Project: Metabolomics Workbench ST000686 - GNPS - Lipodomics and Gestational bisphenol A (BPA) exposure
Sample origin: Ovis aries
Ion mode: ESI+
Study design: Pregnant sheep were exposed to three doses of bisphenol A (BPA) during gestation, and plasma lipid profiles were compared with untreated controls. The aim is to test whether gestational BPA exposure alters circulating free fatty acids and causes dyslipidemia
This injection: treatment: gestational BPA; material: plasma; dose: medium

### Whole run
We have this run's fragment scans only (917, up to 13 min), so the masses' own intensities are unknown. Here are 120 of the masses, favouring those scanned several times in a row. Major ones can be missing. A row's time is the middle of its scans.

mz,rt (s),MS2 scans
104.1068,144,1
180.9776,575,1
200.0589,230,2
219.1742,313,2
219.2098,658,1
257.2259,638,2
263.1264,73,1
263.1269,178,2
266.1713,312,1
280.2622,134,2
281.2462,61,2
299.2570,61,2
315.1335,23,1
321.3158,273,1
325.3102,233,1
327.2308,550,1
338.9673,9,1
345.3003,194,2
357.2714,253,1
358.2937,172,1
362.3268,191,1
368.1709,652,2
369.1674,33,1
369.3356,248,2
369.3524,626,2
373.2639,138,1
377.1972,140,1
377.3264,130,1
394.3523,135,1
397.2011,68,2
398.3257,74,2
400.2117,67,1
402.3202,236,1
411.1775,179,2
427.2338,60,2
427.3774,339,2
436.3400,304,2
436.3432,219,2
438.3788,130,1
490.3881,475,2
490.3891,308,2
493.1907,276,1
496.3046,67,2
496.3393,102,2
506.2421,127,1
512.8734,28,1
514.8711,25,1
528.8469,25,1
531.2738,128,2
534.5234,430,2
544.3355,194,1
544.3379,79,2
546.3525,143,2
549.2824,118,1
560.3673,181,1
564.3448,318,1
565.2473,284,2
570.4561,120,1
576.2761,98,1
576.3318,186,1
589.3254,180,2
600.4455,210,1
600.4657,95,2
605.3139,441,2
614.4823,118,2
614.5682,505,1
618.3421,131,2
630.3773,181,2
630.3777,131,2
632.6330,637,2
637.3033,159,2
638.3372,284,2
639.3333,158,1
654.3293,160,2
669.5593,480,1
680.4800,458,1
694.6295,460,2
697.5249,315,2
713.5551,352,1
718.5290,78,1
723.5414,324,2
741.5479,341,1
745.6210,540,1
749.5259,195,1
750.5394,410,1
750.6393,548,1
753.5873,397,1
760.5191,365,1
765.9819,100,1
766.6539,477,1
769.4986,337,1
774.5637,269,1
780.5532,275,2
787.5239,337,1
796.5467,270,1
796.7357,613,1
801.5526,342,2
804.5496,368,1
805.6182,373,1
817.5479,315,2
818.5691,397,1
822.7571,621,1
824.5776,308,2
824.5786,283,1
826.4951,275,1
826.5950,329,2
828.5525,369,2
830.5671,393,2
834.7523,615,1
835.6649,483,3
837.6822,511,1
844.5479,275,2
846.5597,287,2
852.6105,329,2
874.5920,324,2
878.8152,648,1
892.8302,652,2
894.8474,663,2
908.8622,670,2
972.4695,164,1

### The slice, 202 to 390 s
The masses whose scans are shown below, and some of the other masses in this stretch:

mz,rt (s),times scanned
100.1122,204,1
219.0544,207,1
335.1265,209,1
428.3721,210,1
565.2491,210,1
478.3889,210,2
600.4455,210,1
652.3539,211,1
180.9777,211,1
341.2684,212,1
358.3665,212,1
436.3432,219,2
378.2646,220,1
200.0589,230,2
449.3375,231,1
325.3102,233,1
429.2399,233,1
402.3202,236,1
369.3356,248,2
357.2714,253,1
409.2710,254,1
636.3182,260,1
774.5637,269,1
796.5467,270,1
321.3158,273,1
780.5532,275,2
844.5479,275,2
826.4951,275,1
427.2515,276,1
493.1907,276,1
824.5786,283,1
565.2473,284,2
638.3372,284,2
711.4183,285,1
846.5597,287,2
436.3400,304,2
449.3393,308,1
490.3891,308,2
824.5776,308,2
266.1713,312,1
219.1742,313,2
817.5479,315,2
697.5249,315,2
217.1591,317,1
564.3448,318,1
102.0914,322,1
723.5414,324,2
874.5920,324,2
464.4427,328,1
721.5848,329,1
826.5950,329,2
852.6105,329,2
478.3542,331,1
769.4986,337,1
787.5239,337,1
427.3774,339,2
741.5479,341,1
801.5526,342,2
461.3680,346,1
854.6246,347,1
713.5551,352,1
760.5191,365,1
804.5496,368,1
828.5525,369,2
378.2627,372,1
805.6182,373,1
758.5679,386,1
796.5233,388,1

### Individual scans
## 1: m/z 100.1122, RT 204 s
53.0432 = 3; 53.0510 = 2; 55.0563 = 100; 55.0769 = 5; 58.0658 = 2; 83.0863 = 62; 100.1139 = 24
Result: Ion formula C6H14N+; adduct and structure open. Some main peaks are unassigned, so the spectrum may be mixed.

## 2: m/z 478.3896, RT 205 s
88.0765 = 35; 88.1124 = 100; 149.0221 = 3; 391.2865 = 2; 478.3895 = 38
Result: Tentative composition C29H52NO4+. Estimated probability 0.81. Class: Steroids and steroid derivatives.
Fragment ions: m/z 88.0765 C4H10NO+; m/z 88.1124 C5H14N+; m/z 478.3895 C29H52NO4+ precursor

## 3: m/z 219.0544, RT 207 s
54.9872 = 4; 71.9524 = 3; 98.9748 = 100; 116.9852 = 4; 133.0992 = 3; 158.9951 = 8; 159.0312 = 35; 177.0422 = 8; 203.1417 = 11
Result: Reads as metal adduct ion. Estimated probability 0.60.

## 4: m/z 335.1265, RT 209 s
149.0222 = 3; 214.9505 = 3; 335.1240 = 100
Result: Tentative composition C19H20NaO4+. Estimated probability 0.59.
Fragment ions: m/z 149.0222 C8H5O3+; m/z 335.1240 C19H20NaO4+ precursor

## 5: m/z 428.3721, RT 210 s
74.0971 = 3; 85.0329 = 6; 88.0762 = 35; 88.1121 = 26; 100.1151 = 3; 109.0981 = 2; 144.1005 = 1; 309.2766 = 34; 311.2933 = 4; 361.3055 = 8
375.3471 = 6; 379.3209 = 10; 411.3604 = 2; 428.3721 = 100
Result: Tentative composition C25H50NO4+. Estimated probability 0.76.
Fragment ions: m/z 74.0971 C4H12N+; m/z 88.0762 C4H10NO+; m/z 88.1121 C5H14N+; m/z 309.2766 C20H37O2+; m/z 311.2933 C20H39O2+; m/z 375.3471 C22H47O4+; m/z 379.3209 C24H43O3+; m/z 428.3721 C25H50NO4+ precursor

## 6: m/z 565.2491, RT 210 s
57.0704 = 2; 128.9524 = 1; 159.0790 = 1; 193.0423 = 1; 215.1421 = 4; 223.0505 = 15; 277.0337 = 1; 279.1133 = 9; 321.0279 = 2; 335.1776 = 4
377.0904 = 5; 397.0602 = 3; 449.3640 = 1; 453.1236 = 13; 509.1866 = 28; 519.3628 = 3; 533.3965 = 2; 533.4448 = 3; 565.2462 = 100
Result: Tentative composition C29H43O7P2+. Estimated probability 0.58.
Fragment ions: m/z 57.0704 C4H9+; m/z 215.1421 C15H19O+; m/z 321.0279 C11H15O7P2+; m/z 377.0904 C15H23O7P2+; m/z 397.0602 C17H19O7P2+; m/z 453.1236 C21H27O7P2+; m/z 509.1866 C25H35O7P2+; m/z 565.2462 C29H43O7P2+ precursor

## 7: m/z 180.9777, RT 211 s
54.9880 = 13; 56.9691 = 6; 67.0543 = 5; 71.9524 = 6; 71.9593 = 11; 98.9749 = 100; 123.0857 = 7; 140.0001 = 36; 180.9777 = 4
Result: Reads as inorganic or metal-containing ion. Estimated probability 0.80.

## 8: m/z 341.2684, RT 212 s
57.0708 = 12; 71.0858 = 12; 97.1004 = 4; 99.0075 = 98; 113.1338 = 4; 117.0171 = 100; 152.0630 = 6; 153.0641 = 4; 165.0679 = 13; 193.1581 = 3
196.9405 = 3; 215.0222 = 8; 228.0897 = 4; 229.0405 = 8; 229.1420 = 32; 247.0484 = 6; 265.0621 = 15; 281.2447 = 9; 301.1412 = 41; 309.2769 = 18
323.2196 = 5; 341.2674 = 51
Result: [M+H]+ of C20H36O4, probably Bis(2-ethylhexyl), CCCCC(CC)COC(=O)C=CC(=O)OCC(CC)CCCC. Estimated probability 0.75.
Fragment ions: m/z 57.0708 C4H9+ (piece *CCCC); m/z 71.0858 C5H11+; m/z 99.0075 C4H3O3+; m/z 117.0171 C4H5O4+; m/z 229.1420 C12H21O4+ (piece *OC(=O)C=CC(=O)OCC(CC)CCCC); m/z 341.2674 C20H37O4+ precursor
Ranked candidates for C20H36O4 [M+H]+: Bis(2-ethylhexyl), CCCCC(CC)COC(=O)C=CC(=O)OCC(CC)CCCC 0.75; not listed 0.25

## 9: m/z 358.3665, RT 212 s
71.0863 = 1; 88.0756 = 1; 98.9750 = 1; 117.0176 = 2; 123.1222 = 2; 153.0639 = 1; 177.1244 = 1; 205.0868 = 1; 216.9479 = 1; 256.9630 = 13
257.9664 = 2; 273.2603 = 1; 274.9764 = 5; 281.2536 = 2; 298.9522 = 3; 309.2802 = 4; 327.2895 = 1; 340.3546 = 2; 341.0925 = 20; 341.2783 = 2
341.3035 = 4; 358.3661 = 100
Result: Tentative composition C22H48NO2+.

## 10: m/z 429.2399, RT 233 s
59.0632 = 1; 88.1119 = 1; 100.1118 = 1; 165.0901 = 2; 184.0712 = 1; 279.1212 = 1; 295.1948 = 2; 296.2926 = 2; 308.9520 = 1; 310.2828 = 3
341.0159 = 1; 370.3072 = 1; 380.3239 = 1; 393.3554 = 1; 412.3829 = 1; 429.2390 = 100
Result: By mass alone: 100.1118 C6H14N+, 88.1119 C5H14N+.

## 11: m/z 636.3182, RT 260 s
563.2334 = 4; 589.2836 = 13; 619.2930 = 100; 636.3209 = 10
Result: Neutral losses: NH3 to 619.2930. Ranked ion formulas (unconfirmed): C38H46F3NO2P+, score 0.11.

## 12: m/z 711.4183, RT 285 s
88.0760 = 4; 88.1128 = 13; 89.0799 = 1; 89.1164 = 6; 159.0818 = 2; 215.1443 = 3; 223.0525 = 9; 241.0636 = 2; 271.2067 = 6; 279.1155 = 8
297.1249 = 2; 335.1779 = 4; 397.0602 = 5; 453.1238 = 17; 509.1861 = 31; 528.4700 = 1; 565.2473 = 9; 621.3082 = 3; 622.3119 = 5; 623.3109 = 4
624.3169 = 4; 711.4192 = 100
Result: By mass alone: 88.1128 C5H14N+, 88.0760 C4H10NO+.

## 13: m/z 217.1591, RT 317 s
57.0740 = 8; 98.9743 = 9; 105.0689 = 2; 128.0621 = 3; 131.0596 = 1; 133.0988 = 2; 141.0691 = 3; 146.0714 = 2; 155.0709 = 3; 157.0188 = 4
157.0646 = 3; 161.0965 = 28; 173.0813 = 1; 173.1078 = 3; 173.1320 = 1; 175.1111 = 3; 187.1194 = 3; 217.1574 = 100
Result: Neutral losses: C3H6 to 175.1111, C4H8 to 161.0965.

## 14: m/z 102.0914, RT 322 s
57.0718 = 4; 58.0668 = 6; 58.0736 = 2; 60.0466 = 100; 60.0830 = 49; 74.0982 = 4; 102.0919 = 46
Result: Tentative composition C5H12NO+.

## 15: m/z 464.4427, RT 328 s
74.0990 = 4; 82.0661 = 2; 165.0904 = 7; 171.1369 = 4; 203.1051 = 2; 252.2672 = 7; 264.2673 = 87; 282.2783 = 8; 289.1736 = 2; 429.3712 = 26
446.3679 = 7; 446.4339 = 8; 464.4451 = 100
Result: Likely the lipid Cer 30:1;O2 (C30H59NO3, [M+H-H2O]+). Estimated probability 0.70.
Fragment ions: m/z 165.0904 C10H13O2+; m/z 171.1369 C10H19O2+; m/z 252.2672 C17H34N+; m/z 264.2673 C18H34N+; m/z 282.2783 C18H36NO+; m/z 446.4339 C30H56NO+; m/z 464.4451 C30H58NO2+ precursor

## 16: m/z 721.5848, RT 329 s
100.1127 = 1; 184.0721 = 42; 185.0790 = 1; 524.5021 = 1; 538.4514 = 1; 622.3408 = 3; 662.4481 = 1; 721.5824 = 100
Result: Likely the lipid SM 34:0;O3 (C39H81N2O7P, [M+H]+). Estimated probability 0.81.
Fragment ions: m/z 184.0721 C5H15NO4P+; m/z 721.5824 C39H82N2O7P+ precursor

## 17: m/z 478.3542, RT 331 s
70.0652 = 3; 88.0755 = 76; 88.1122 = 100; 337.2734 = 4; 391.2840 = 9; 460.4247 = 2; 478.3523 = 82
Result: By mass alone: 88.1122 C5H14N+, 88.0755 C4H10NO+. Ranked ion formulas (unconfirmed): C28H48NO5+, score 0.42.

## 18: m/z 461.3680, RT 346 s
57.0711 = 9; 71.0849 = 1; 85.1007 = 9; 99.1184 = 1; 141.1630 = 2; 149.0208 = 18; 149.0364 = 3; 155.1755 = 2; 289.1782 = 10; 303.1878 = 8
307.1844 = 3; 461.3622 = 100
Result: By mass alone: 141.1630 C10H21+, 85.1007 C6H13+, 71.0849 C5H11+.

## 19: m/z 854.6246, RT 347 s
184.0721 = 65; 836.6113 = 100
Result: A weak lead: PC 40:4;O, C48H88NO9P, [M+H]+. Estimated probability 0.68.
Fragment ions: m/z 184.0721 C5H15NO4P+; m/z 836.6113 C48H87NO8P+

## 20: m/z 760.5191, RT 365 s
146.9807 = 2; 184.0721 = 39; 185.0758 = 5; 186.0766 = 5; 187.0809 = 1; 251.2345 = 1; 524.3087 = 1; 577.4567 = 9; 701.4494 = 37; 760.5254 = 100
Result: Tentative composition C42H76NNaO7P+. Estimated probability 0.78. Class: Glycerophospholipids.
Fragment ions: m/z 146.9807 C2H5NaO4P+; m/z 701.4494 C39H67NaO7P+; m/z 760.5254 C42H76NNaO7P+ precursor

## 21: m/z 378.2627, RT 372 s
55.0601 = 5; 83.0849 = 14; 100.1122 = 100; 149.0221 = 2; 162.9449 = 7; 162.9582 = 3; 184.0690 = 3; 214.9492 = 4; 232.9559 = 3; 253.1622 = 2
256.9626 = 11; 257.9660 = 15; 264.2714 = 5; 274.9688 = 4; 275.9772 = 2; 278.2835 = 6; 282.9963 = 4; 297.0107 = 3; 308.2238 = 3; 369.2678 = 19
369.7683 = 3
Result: By mass alone: 100.1122 C6H14N+, 83.0849 C6H11+. Ranked ion formulas (unconfirmed): C22H36NO4+, score 0.20.

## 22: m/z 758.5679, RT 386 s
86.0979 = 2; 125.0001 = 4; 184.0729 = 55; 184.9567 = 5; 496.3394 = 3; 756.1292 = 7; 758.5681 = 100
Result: PC 34:2, C42H80NO8P, [M+H]+; phosphatidylcholine by its class-specific fragments.
Fragment ions: m/z 125.0001 C2H6O4P+; m/z 184.0729 C5H15NO4P+; m/z 496.3394 C24H51NO7P+; m/z 758.5681 C42H81NO8P+ precursor

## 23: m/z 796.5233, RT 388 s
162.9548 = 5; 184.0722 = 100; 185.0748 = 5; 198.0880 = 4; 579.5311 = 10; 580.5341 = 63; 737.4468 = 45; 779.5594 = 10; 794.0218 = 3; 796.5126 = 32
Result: Elutes with scan 22, and together they fit one molecule, C42H80NO8P, as [M+H]+ there and [M+K]+ here. Likely the lipid PC 34:2 (C42H80NO8P, [M+K]+). This ion alone may not settle the call. Estimated probability 0.79.
Fragment ions: m/z 162.9548 C2H5KO4P+; m/z 579.5311 C37H71O4+; m/z 737.4468 C39H71KO8P+

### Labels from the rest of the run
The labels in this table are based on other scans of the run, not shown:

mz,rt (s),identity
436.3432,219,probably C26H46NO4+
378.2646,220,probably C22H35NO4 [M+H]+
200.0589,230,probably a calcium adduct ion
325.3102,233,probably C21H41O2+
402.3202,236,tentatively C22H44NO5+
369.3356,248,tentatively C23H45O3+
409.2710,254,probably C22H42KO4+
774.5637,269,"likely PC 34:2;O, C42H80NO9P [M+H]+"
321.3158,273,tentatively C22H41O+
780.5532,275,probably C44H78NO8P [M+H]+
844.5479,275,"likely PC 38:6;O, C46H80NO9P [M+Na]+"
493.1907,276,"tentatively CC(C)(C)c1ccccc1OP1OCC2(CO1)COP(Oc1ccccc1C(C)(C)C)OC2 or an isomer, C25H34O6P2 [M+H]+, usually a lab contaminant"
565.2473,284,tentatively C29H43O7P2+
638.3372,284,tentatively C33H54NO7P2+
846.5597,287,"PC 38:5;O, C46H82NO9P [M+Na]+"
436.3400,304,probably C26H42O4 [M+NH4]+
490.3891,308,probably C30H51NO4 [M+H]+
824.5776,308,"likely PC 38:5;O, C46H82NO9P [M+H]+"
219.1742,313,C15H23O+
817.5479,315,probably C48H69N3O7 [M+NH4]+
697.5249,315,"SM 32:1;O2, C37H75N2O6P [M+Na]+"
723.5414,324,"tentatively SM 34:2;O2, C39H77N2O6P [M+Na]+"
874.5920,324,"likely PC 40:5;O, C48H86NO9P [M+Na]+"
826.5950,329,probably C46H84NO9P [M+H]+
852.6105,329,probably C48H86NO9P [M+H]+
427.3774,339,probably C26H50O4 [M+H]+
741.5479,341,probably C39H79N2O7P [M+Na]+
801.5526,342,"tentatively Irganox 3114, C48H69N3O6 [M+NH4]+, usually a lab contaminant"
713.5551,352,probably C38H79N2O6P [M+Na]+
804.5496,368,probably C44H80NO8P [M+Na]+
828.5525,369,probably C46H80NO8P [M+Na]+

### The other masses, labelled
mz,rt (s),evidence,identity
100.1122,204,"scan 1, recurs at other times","probably C6H14N+ (the spectrum may be mixed) (perhaps background, or a peak's tail)"
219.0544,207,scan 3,probably a metal adduct ion
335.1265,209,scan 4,tentatively C19H20NaO4+
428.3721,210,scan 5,tentatively C25H50NO4+
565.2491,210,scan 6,tentatively C29H43O7P2+
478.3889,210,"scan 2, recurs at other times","tentatively C29H52NO4+ (perhaps background, or a peak's tail)"
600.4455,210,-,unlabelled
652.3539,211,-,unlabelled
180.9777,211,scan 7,probably an inorganic or metal-containing ion
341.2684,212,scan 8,"likely Bis(2-ethylhexyl), C20H36O4 [M+H]+, usually a lab contaminant"
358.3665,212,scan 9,tentatively C22H48NO2+
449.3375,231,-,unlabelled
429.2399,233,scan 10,unlabelled
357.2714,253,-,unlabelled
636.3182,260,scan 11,unlabelled
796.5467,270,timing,probably [M+Na]+ of the molecule that gives 774.5637 (likely PC 34:2;O)
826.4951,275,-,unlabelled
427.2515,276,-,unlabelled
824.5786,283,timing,probably [M+H]+ of the molecule that gives 846.5597 (PC 38:5;O)
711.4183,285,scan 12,unlabelled
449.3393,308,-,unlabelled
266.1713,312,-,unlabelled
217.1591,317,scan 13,unlabelled
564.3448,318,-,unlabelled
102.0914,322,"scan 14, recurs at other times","tentatively C5H12NO+ (perhaps background, or a peak's tail)"
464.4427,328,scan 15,"likely Cer 30:1;O2, C30H59NO3 [M+H-H2O]+"
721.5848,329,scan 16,"likely SM 34:0;O3, C39H81N2O7P [M+H]+"
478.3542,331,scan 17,unlabelled
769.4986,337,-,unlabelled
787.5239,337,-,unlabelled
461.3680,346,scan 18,unlabelled
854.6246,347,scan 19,"tentatively PC 40:4;O, C48H88NO9P [M+H]+"
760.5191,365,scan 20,tentatively C42H76NNaO7P+
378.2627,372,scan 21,unlabelled
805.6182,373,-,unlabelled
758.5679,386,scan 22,"PC 34:2, C42H80NO8P [M+H]+"
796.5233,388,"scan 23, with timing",probably [M+K]+ of the molecule that gives 758.5679 (PC 34:2)

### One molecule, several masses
- At 269 s, 2 masses probably come from one molecule, likely PC 34:2;O (C42H80NO9P): 774.5637 [M+H]+ and 796.5467 [M+Na]+.
- At 287 s, 2 masses probably come from one molecule, PC 38:5;O (C46H82NO9P): 846.5597 [M+Na]+ and 824.5786 [M+H]+.
- At 386 s, 2 masses probably come from one molecule, PC 34:2 (C42H80NO8P): 758.5679 [M+H]+ and 796.5233 [M+K]+.